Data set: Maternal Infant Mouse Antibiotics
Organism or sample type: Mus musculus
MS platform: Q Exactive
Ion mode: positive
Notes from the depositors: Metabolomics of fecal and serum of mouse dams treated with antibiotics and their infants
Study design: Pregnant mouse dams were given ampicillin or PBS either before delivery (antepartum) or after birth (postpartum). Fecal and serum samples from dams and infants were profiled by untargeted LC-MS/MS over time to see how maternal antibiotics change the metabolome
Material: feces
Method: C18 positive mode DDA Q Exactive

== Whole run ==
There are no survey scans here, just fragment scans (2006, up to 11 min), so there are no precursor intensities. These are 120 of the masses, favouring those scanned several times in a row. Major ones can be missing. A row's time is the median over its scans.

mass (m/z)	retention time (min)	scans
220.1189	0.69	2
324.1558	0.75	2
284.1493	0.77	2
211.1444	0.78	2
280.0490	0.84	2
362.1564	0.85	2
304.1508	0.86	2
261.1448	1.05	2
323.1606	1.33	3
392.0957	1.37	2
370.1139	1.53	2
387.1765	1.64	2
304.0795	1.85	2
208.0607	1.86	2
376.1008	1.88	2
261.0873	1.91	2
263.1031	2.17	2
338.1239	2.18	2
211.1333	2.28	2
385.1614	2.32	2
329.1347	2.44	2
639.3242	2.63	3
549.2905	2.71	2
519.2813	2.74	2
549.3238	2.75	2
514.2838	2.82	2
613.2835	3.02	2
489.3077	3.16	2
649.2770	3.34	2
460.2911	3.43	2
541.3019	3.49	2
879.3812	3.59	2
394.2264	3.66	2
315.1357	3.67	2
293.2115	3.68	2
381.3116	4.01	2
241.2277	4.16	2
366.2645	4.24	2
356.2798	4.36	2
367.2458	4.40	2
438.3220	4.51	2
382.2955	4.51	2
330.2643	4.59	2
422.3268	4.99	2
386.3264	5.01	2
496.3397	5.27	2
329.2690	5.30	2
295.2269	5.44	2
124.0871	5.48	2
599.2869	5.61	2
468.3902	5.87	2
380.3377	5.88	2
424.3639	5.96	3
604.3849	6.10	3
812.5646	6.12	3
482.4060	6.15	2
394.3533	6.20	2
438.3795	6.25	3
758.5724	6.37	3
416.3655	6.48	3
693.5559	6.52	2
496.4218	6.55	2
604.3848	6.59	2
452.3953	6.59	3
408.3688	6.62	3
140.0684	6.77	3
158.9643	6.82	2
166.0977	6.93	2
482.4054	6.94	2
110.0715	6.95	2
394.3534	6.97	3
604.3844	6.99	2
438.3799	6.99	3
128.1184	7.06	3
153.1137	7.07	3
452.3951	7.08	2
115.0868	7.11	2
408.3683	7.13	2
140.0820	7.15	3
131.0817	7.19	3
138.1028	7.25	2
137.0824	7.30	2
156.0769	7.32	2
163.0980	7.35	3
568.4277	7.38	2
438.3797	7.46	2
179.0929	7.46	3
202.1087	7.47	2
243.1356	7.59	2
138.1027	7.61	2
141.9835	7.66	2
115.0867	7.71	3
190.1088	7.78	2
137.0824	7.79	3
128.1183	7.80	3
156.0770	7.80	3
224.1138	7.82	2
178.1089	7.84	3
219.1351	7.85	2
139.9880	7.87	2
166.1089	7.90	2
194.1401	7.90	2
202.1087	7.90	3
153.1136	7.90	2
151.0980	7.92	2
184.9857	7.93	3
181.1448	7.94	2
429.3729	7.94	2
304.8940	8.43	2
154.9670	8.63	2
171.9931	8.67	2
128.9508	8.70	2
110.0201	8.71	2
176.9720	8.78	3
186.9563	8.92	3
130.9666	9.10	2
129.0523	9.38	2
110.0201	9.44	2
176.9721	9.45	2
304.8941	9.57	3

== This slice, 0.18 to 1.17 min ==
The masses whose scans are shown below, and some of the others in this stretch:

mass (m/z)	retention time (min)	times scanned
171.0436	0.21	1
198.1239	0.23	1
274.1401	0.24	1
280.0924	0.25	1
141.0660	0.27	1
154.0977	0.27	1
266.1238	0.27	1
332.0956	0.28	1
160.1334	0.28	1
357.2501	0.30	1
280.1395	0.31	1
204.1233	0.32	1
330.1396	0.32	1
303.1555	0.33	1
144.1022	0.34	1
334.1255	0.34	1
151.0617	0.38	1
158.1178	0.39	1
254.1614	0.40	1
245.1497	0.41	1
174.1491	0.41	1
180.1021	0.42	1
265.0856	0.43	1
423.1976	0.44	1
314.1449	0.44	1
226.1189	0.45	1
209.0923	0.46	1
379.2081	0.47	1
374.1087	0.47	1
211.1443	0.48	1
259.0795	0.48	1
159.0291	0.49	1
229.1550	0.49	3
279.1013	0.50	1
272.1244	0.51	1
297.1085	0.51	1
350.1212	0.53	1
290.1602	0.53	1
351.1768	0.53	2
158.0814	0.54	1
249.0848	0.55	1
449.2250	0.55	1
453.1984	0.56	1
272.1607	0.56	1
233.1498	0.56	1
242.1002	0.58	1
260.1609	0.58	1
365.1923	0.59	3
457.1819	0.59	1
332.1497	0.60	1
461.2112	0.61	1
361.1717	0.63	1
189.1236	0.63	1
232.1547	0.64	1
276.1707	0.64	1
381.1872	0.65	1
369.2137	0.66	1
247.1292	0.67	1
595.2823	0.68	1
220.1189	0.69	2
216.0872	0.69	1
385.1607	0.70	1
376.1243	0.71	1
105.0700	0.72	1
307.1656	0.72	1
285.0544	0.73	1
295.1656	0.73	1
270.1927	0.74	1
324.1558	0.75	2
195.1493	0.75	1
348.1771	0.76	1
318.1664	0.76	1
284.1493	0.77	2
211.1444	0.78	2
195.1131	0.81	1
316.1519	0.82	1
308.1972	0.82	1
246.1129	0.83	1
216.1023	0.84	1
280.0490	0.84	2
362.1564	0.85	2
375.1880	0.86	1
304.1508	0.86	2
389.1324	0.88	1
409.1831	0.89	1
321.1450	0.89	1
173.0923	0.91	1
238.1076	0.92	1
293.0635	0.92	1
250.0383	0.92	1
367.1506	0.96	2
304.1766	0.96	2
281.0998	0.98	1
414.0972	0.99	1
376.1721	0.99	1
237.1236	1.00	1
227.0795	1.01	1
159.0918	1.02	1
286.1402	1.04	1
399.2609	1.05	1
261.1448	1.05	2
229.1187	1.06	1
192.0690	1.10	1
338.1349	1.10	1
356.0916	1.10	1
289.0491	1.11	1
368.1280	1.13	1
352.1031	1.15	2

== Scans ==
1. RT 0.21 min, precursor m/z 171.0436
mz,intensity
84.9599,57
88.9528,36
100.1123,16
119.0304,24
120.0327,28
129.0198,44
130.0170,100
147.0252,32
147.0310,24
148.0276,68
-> Unknown.

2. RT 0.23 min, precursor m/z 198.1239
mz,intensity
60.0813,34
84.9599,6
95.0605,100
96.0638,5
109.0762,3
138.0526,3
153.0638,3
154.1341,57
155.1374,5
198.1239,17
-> Tentatively Hercynine, C[N+](C)(C)C(Cc1cnc[nH]1)C(=O)[O-] (C9H15N3O2, [M+H]+). Likely class: Carboxylic acids and derivatives.
Ranked candidates for C9H15N3O2 [M+H]+:
Hercynine, C[N+](C)(C)C(Cc1cnc[nH]1)C(=O)[O-] 0.70
none of these 0.30

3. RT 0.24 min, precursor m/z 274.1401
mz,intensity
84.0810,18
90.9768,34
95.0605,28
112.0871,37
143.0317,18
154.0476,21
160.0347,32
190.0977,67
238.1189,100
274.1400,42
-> Fragment formulas: 238.1189 C11H16N3O3+, 190.0977 C10H12N3O+. Likely formula C11H19N3O5 ([M+H]+, ion C11H20N3O5+).

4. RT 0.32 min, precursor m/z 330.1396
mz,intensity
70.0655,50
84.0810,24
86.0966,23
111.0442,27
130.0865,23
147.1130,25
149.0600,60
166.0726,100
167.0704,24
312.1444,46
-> The ion is C11H24NO10+. This scan alone may not settle the call.

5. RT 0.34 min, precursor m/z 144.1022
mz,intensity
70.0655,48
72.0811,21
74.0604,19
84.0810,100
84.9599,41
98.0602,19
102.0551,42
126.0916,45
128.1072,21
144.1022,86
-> The ion is C7H14NO2+. This scan alone may not settle the call.

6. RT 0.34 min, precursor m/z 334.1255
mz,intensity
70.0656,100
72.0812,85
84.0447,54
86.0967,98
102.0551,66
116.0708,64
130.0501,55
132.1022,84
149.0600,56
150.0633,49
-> Formula candidates: C12H20N3O8+, score 0.09. Fragments with one fitting formula: 132.1022 C6H14NO2+, 102.0551 C4H8NO2+, 86.0967 C5H12N+, 72.0812 C4H10N+, 70.0656 C4H8N+.

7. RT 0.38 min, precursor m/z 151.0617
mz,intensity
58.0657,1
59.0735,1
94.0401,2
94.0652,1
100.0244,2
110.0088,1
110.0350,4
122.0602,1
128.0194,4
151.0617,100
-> Tentative composition C6H7N4O+. The call may need more than this one scan.

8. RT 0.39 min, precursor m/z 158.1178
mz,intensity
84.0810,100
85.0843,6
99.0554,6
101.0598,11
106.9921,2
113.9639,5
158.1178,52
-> Likely formula C8H15NO2 ([M+H]+, ion C8H16NO2+).

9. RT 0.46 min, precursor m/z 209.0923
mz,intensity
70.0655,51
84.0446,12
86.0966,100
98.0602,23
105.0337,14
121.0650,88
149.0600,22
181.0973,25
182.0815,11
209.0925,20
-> The ion is C10H13N2O3+. Likely class: Diazines.

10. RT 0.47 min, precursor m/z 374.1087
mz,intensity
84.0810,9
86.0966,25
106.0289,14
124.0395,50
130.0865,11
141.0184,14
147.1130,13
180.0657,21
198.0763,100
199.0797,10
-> Likely formula C15H19NO10 ([M+H]+, ion C15H20NO10+). Likely class: Organooxygen compounds.
Ranked candidates for C15H19NO10 [M+H]+:
O=C(OCC(O)COC1OC(C(=O)O)C(O)C(O)C1O)c1cccnc1 (in silico) 0.08
O=C(OCC(CO)OC1OC(C(=O)O)C(O)C(O)C1O)c1cccnc1 (in silico) 0.04
none of these 0.88

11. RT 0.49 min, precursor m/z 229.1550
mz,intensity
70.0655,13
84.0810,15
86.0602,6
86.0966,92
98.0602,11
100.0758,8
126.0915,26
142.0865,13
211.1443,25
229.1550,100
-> Likely formula C11H20N2O3 ([M+H]+, ion C11H21N2O3+).

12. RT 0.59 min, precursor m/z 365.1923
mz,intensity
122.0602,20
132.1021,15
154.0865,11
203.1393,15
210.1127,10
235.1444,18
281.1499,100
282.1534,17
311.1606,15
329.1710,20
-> Fragment formulas: 329.1710 C15H25N2O6+, 281.1499 C14H21N2O4+, 235.1444 C13H19N2O2+, 122.0602 C7H8NO+. Likely formula C15H28N2O8 ([M+H]+, ion C15H29N2O8+). Likely class: Carboxylic acids and derivatives.

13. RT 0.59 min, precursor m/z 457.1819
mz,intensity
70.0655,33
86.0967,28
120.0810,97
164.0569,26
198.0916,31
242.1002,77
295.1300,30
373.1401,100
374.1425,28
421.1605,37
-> Formula candidates: C20H29N2O10+, score 0.85. If right, neutral C20H28N2O10, [M+H]+. Losses from the precursor: 2 H2O to 421.1605, C6H10O5 to 295.1300. Fragments with one fitting formula: 120.0810 C8H10N+, 86.0967 C5H12N+, 70.0655 C4H8N+.

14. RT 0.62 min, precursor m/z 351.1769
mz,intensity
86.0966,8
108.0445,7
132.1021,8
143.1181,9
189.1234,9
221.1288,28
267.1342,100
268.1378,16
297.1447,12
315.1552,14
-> Peaks explained: 315.1552 C14H23N2O6+, 297.1447 C14H21N2O5+, 267.1342 C13H19N2O4+, 221.1288 C12H17N2O2+, 189.1234 C8H17N2O3+, 143.1181 C7H15N2O+. Likely formula C14H26N2O8 ([M+H]+, ion C14H27N2O8+). Likely class: Carboxylic acids and derivatives.

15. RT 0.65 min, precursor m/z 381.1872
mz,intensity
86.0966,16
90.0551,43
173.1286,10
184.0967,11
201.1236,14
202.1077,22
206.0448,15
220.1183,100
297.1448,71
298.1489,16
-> Likely formula C15H28N2O9 ([M+H]+, ion C15H29N2O9+). This scan alone may not settle the call.

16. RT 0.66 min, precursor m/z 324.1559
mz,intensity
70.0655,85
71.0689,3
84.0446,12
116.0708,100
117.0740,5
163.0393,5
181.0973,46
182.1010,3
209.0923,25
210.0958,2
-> Peaks explained: 181.0973 C9H13N2O2+, 116.0708 C5H10NO2+, 70.0655 C4H8N+. Likely formula C15H21N3O5 ([M+H]+, ion C15H22N3O5+).
Ranked candidates:
O=C1CCC(C(=O)N2CCCC2C(=O)N2CCCC2C(=O)O)N1 as [M+H]+ (in silico) 0.23
Glu-Pro-Pro, NC(CCC(=O)O)C(=O)N1CCCC1C(=O)N1CCCC1C(=O)O as [M+H-H2O]+ 0.05
none of these 0.72

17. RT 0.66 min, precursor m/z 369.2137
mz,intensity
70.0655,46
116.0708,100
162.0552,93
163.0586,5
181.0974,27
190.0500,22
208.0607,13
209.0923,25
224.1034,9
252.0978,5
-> Fragments: 162.0552 C9H8NO2+, 116.0708 C5H10NO2+, 70.0655 C4H8N+. Tentative composition C17H29N4O5+.

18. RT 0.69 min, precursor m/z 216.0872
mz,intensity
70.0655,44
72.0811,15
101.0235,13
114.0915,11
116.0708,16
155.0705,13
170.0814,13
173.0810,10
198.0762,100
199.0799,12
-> Likely Succinyl-L-proline, O=C(O)CCC(=O)N1CCCC1C(=O)O (C9H13NO5, [M+H]+). Likely class: Carboxylic acids and derivatives.
Ranked candidates for C9H13NO5 [M+H]+:
Succinyl-L-proline, O=C(O)CCC(=O)N1CCCC1C(=O)O 0.73
none of these 0.27

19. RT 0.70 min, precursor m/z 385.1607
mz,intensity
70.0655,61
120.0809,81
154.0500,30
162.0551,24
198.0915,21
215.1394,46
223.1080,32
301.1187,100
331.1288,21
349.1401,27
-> Tentative composition C17H25N2O8+.
Ranked candidates for C17H24N2O8 [M+H]+:
O=C(O)CNC(=O)C(Cc1ccccc1)NCC1(O)OC(CO)C(O)C1O (in silico) 0.06
O=C(O)CNC(=O)C(Cc1ccccc1)NCC(=O)C(O)C(O)C(O)CO (in silico) 0.04
none of these 0.90

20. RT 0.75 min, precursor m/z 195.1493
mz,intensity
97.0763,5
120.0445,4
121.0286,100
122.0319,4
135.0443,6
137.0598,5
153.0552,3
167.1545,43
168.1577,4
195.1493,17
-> Tentative composition C11H19N2O+. Another ion of the same compound would help confirm this. Much of the strong signal is not assigned to this ion.

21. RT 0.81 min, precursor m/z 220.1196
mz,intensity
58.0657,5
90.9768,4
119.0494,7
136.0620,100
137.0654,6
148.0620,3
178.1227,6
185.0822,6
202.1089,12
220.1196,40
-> The ion is C10H14N5O+. Likely class: Imidazopyrimidines.

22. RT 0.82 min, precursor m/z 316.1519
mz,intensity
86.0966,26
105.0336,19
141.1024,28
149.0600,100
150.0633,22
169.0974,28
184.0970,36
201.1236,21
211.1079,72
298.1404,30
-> Losses from the precursor: H2O to 298.1404. Fragments with one fitting formula: 169.0974 C8H13N2O2+, 141.1024 C7H13N2O+, 86.0966 C5H12N+.

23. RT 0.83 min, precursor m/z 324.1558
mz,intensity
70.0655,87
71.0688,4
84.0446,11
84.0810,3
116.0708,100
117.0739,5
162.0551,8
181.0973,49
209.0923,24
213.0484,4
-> Likely formula C15H21N3O5 ([M+H]+, ion C15H22N3O5+).
Ranked candidates:
O=C1CCC(C(=O)N2CCCC2C(=O)N2CCCC2C(=O)O)N1 as [M+H]+ (in silico) 0.23
Glu-Pro-Pro, NC(CCC(=O)O)C(=O)N1CCCC1C(=O)N1CCCC1C(=O)O as [M+H-H2O]+ 0.05
none of these 0.72

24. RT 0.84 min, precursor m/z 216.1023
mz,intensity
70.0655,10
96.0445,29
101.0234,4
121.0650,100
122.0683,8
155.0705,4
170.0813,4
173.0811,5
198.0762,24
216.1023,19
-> The ion is C13H14NO2+.

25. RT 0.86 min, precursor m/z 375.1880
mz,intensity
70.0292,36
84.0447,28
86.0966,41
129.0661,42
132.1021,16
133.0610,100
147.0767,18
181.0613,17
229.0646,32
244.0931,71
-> Peaks explained: 244.0931 C9H14N3O5+, 133.0610 C4H9N2O3+, 129.0661 C5H9N2O2+, 86.0966 C5H12N+. Likely formula C15H26N4O7 ([M+H]+, ion C15H27N4O7+).

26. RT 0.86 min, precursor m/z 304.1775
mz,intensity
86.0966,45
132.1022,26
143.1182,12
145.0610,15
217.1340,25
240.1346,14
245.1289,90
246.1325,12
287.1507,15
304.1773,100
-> Fragment formulas: 245.1289 C14H17N2O2+, 217.1340 C13H17N2O+, 132.1022 C6H14NO2+, 86.0966 C5H12N+. [M+H]+ of C15H21N5O2; probably N=C(N)NCCCC1NC(=O)C(Cc2ccccc2)NC1=O or a near isomer. Likely class: Carboxylic acids and derivatives.

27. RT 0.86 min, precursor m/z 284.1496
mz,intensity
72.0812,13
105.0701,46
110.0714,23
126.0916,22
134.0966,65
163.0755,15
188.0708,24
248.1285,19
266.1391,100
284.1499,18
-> Likely formula C14H21NO5 ([M+H]+, ion C14H22NO5+).

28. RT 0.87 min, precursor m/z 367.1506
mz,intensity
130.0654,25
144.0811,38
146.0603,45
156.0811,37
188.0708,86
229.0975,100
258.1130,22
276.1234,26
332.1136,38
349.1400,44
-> C17H22N2O7, [M+H]+: 1-beta-D-Glucopyranosyl-L-tryptophan or an isomer (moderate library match). NC(Cc1cn(C2OC(CO)C(O)C(O)C2O)c2ccccc12)C(=O)O. Class: Nucleosides, nucleotides, and analogues > Nucleoside and nucleotide analogues.

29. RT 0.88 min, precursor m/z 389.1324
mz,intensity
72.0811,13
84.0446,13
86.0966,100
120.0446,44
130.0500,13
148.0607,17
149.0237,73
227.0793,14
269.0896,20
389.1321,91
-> Tentative composition C17H22N2NaO7+. Another ion of the same compound would help confirm this.

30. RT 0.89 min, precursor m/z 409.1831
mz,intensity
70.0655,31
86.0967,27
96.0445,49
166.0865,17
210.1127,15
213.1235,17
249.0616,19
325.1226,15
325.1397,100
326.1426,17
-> Fragments with one fitting formula: 166.0865 C9H12NO2+, 96.0445 C5H6NO+, 86.0967 C5H12N+, 70.0655 C4H8N+.

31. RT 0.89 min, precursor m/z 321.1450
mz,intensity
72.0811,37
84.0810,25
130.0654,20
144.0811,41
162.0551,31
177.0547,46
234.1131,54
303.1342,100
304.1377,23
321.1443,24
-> Likely formula C16H20N2O5 ([M+H]+, ion C16H21N2O5+).

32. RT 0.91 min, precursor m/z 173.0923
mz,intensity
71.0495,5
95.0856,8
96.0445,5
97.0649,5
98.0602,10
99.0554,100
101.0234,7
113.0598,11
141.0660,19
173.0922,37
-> Fragments: 141.0660 C6H9N2O2+, 113.0598 C6H9O2+, 99.0554 C4H7N2O+, 98.0602 C5H8NO+. Likely formula C7H12N2O3 ([M+H]+, ion C7H13N2O3+).
Ranked candidates for C7H12N2O3 [M+H]+:
COC(=O)CC1NC(=O)NC1C (in silico) 0.16
none of these 0.84

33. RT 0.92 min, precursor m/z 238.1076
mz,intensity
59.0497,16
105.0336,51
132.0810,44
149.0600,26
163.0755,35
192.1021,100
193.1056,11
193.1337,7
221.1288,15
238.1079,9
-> Likely formula C12H15NO4 ([M+H]+, ion C12H16NO4+). Likely class: Carboxylic acids and derivatives.

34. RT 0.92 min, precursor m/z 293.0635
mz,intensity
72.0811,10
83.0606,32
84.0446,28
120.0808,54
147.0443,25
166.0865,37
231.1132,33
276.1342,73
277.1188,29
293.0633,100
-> Fragments with one fitting formula: 84.0446 C4H6NO+, 83.0606 C4H7N2+, 72.0811 C4H10N+.

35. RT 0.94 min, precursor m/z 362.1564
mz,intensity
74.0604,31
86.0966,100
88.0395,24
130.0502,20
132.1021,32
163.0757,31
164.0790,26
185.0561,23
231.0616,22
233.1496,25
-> Assigned product ions: 233.1496 C10H21N2O4+, 163.0757 C10H11O2+, 132.1021 C6H14NO2+, 88.0395 C3H6NO2+, 86.0966 C5H12N+, 74.0604 C3H8NO+. Likely formula C14H23N3O8 ([M+H]+, ion C14H24N3O8+).
Ranked candidates for C14H23N3O8 [M+H]+:
Asp-Asp-Ile, CCC(C)C(NC(=O)C(CC(=O)O)NC(=O)C(N)CC(=O)O)C(=O)O 0.10
Asp-Asp-Leu, CC(C)CC(NC(=O)C(CC(=O)O)NC(=O)C(N)CC(=O)O)C(=O)O 0.08
none of these 0.82

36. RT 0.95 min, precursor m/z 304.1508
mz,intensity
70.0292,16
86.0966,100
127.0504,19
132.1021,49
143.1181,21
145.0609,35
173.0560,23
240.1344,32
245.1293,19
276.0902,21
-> Likely formula C12H21N3O6 ([M+H]+, ion C12H22N3O6+). Likely class: Polypeptides.
Ranked candidates for C12H21N3O6 [M+H]+:
Asp-Gly-Leu, CC(C)CC(NC(=O)CNC(=O)C(N)CC(=O)O)C(=O)O 0.16
Asp-Gly-Ile, CCC(C)C(NC(=O)CNC(=O)C(N)CC(=O)O)C(=O)O 0.09
none of these 0.75

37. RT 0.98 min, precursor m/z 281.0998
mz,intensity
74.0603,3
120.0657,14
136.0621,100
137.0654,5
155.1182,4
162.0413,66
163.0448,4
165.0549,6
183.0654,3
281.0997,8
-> Fragments: 162.0413 C6H4N5O+, 136.0621 C5H6N5+, 120.0657 C4H10NO3+. Likely formula C10H12N6O4 ([M+H]+, ion C10H13N6O4+).
Ranked candidates for C10H12N6O4 [M+H]+:
3-hydroxy-2-(7H-purin-6-ylcarbamoylamino)butanoic acid, CC(O)C(NC(=O)Nc1ncnc2nc[nH]c12)C(=O)O 0.44
none of these 0.56

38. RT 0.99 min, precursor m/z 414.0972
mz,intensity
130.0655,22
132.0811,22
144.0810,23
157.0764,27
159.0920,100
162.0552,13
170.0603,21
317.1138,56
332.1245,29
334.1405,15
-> Fragments: 332.1245 C16H18N3O5+, 317.1138 C16H17N2O5+, 159.0920 C10H11N2+, 157.0764 C10H9N2+. Likely formula C16H19N3O8S ([M+H]+, ion C16H20N3O8S+). Likely class: Carboxylic acids and derivatives.
Ranked candidates for C16H19N3O8S [M+H]+:
O=C(O)CCC(NC(=O)C(Cc1c[nH]c2ccccc12)NS(=O)(=O)O)C(=O)O (in silico) 0.07
NC(Cc1c[nH]c2ccccc12)C(=O)NC(CCC(=O)OS(=O)(=O)O)C(=O)O (in silico) 0.04
NC(Cc1cn(S(=O)(=O)O)c2ccccc12)C(=O)NC(CCC(=O)O)C(=O)O (in silico) 0.03
none of these 0.86

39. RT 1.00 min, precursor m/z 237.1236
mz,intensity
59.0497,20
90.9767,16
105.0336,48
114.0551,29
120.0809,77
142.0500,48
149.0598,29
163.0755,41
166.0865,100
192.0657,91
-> Likely formula C12H16N2O3 ([M+H]+, ion C12H17N2O3+). Likely class: Carboxylic acids and derivatives.
Ranked candidates for C12H16N2O3 [M+H]+:
Ala-phe, CC(N)C(=O)NC(Cc1ccccc1)C(=O)O 0.10
none of these 0.90

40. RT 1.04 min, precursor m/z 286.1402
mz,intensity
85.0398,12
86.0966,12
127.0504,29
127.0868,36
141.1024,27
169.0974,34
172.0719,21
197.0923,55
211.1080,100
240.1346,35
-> Tentative composition C12H20N3O5+.

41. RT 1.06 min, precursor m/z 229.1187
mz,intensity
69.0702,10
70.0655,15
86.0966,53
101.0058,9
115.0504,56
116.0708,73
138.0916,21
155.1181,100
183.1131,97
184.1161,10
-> Likely formula C10H16N2O4 ([M+H]+, ion C10H17N2O4+). Likely class: Carboxylic acids and derivatives.

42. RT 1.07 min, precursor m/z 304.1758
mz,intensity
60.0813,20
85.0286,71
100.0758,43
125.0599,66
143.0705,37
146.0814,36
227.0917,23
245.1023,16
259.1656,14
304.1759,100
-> Lipid: CAR 7:1;O2 (C14H25NO6, [M+H]+).

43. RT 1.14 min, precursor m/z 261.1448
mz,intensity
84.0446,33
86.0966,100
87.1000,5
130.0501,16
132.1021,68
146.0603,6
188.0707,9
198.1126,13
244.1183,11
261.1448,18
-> Diagnostic: 86.0966 leucine/isoleucine immonium. [M+H]+ of gamma-Glutamylleucine (C11H20N2O5); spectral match. CC(C)CC(N=C(O)CCC(N)C(=O)O)C(=O)O Isomers are not excluded. Class: Carboxylic acids and derivatives.

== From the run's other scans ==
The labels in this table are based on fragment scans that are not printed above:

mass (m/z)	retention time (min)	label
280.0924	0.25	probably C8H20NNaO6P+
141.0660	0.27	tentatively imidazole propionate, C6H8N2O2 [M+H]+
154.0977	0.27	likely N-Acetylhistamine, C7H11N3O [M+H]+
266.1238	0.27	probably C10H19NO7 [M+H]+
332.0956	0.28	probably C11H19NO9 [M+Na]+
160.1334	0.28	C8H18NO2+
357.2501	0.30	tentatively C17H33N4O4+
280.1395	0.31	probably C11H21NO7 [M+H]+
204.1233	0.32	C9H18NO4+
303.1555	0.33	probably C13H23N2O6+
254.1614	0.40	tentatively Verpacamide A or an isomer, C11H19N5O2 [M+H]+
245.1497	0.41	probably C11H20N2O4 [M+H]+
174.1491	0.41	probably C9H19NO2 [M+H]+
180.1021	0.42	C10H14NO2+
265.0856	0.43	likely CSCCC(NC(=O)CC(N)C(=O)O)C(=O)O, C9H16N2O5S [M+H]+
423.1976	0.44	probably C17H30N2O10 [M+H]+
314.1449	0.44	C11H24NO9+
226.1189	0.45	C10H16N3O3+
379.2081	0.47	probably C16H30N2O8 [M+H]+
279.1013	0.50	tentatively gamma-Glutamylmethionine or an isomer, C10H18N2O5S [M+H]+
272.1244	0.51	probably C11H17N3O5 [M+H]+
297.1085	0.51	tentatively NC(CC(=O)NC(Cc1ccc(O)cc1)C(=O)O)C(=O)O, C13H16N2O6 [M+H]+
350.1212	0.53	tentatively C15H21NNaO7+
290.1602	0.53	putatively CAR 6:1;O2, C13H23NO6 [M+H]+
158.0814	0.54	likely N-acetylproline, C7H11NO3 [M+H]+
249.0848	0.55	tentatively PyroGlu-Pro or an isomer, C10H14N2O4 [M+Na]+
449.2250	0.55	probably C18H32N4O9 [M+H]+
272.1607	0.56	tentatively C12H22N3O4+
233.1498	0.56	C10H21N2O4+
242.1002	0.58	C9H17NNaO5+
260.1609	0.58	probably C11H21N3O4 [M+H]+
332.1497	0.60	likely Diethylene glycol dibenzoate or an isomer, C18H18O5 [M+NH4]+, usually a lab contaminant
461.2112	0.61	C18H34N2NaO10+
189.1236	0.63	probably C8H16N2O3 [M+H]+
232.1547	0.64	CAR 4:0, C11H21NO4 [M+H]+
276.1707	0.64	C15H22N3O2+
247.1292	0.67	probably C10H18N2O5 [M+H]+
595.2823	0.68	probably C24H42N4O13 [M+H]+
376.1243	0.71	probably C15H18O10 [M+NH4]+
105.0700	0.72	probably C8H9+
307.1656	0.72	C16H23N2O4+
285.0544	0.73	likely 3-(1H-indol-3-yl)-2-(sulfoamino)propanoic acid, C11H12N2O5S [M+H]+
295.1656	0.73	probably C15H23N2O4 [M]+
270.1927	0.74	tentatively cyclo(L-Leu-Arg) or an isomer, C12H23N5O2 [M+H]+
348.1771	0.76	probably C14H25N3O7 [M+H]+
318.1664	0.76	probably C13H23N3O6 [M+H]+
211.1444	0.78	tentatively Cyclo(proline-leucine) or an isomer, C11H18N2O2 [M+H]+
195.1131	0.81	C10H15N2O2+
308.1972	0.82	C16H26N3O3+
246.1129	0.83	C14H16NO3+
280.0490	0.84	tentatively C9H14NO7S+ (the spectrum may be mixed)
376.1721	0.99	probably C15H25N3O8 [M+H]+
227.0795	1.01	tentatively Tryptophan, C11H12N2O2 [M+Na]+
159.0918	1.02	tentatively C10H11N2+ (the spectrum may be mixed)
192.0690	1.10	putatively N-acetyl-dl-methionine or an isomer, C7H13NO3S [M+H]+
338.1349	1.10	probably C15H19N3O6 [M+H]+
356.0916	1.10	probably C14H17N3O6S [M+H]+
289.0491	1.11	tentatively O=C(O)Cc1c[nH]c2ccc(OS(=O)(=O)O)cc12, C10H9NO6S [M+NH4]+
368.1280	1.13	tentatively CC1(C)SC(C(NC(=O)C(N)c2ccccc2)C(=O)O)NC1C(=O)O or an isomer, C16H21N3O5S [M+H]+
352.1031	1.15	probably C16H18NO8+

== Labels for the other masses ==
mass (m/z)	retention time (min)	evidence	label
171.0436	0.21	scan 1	not assigned
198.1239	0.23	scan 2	tentatively Hercynine, C9H15N3O2 [M+H]+
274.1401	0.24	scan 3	probably C11H19N3O5 [M+H]+
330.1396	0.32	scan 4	probably C11H24NO10+
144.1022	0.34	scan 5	probably C7H14NO2+
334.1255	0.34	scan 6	not assigned
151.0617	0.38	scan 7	tentatively C6H7N4O+
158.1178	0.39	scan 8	probably C8H15NO2 [M+H]+
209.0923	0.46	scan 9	C10H13N2O3+
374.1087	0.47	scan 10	probably C15H19NO10 [M+H]+
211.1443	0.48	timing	probably [M+H-H2O]+ of the molecule that gives 229.1550 (C11H20N2O3)
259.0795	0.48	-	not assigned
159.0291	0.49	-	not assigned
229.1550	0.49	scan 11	probably C11H20N2O3 [M+H]+
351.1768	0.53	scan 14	probably C14H26N2O8 [M+H]+
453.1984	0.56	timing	probably [2M+H]+ of the molecule that gives 249.0848 (tentatively PyroGlu-Pro or an isomer)
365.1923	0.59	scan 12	probably C15H28N2O8 [M+H]+
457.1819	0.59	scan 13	not assigned
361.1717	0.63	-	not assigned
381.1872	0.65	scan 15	probably C15H28N2O9 [M+H]+
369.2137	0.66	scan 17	tentatively C17H29N4O5+
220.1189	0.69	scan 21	C10H14N5O+
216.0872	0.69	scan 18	likely Succinyl-L-proline, C9H13NO5 [M+H]+
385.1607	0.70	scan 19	tentatively C17H25N2O8+
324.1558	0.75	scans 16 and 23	probably C15H21N3O5 [M+H]+
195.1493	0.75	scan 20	tentatively C11H19N2O+ (the spectrum may be mixed)
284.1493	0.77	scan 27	probably C14H21NO5 [M+H]+
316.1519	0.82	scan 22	not assigned
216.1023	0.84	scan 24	C13H14NO2+
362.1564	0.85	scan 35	probably C14H23N3O8 [M+H]+
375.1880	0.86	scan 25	probably C15H26N4O7 [M+H]+
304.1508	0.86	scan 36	probably C12H21N3O6 [M+H]+
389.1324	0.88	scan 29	tentatively C17H22N2NaO7+
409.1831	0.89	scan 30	not assigned
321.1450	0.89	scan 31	probably C16H20N2O5 [M+H]+
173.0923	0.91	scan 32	probably C7H12N2O3 [M+H]+
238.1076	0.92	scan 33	probably C12H15NO4 [M+H]+
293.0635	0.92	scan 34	not assigned
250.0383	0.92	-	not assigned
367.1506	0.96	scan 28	tentatively 1-beta-D-Glucopyranosyl-L-tryptophan or an isomer, C17H22N2O7 [M+H]+
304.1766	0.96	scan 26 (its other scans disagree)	likely N=C(N)NCCCC1NC(=O)C(Cc2ccccc2)NC1=O or an isomer, C15H21N5O2 [M+H]+
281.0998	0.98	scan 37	probably C10H12N6O4 [M+H]+
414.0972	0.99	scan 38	probably C16H19N3O8S [M+H]+
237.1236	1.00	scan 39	probably C12H16N2O3 [M+H]+
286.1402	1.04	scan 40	tentatively C12H20N3O5+
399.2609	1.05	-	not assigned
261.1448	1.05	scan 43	putatively gamma-Glutamylleucine or an isomer, C11H20N2O5 [M+H]+
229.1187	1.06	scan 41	probably C10H16N2O4 [M+H]+

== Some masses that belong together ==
- At 0.49 min, 2 masses probably come from one molecule, C11H20N2O3: 229.1550 [M+H]+ and 211.1443 [M+H-H2O]+.
- At 0.55 min, 2 masses probably come from one molecule, tentatively PyroGlu-Pro or an isomer (C10H14N2O4): 249.0848 [M+Na]+ and 453.1984 [2M+H]+.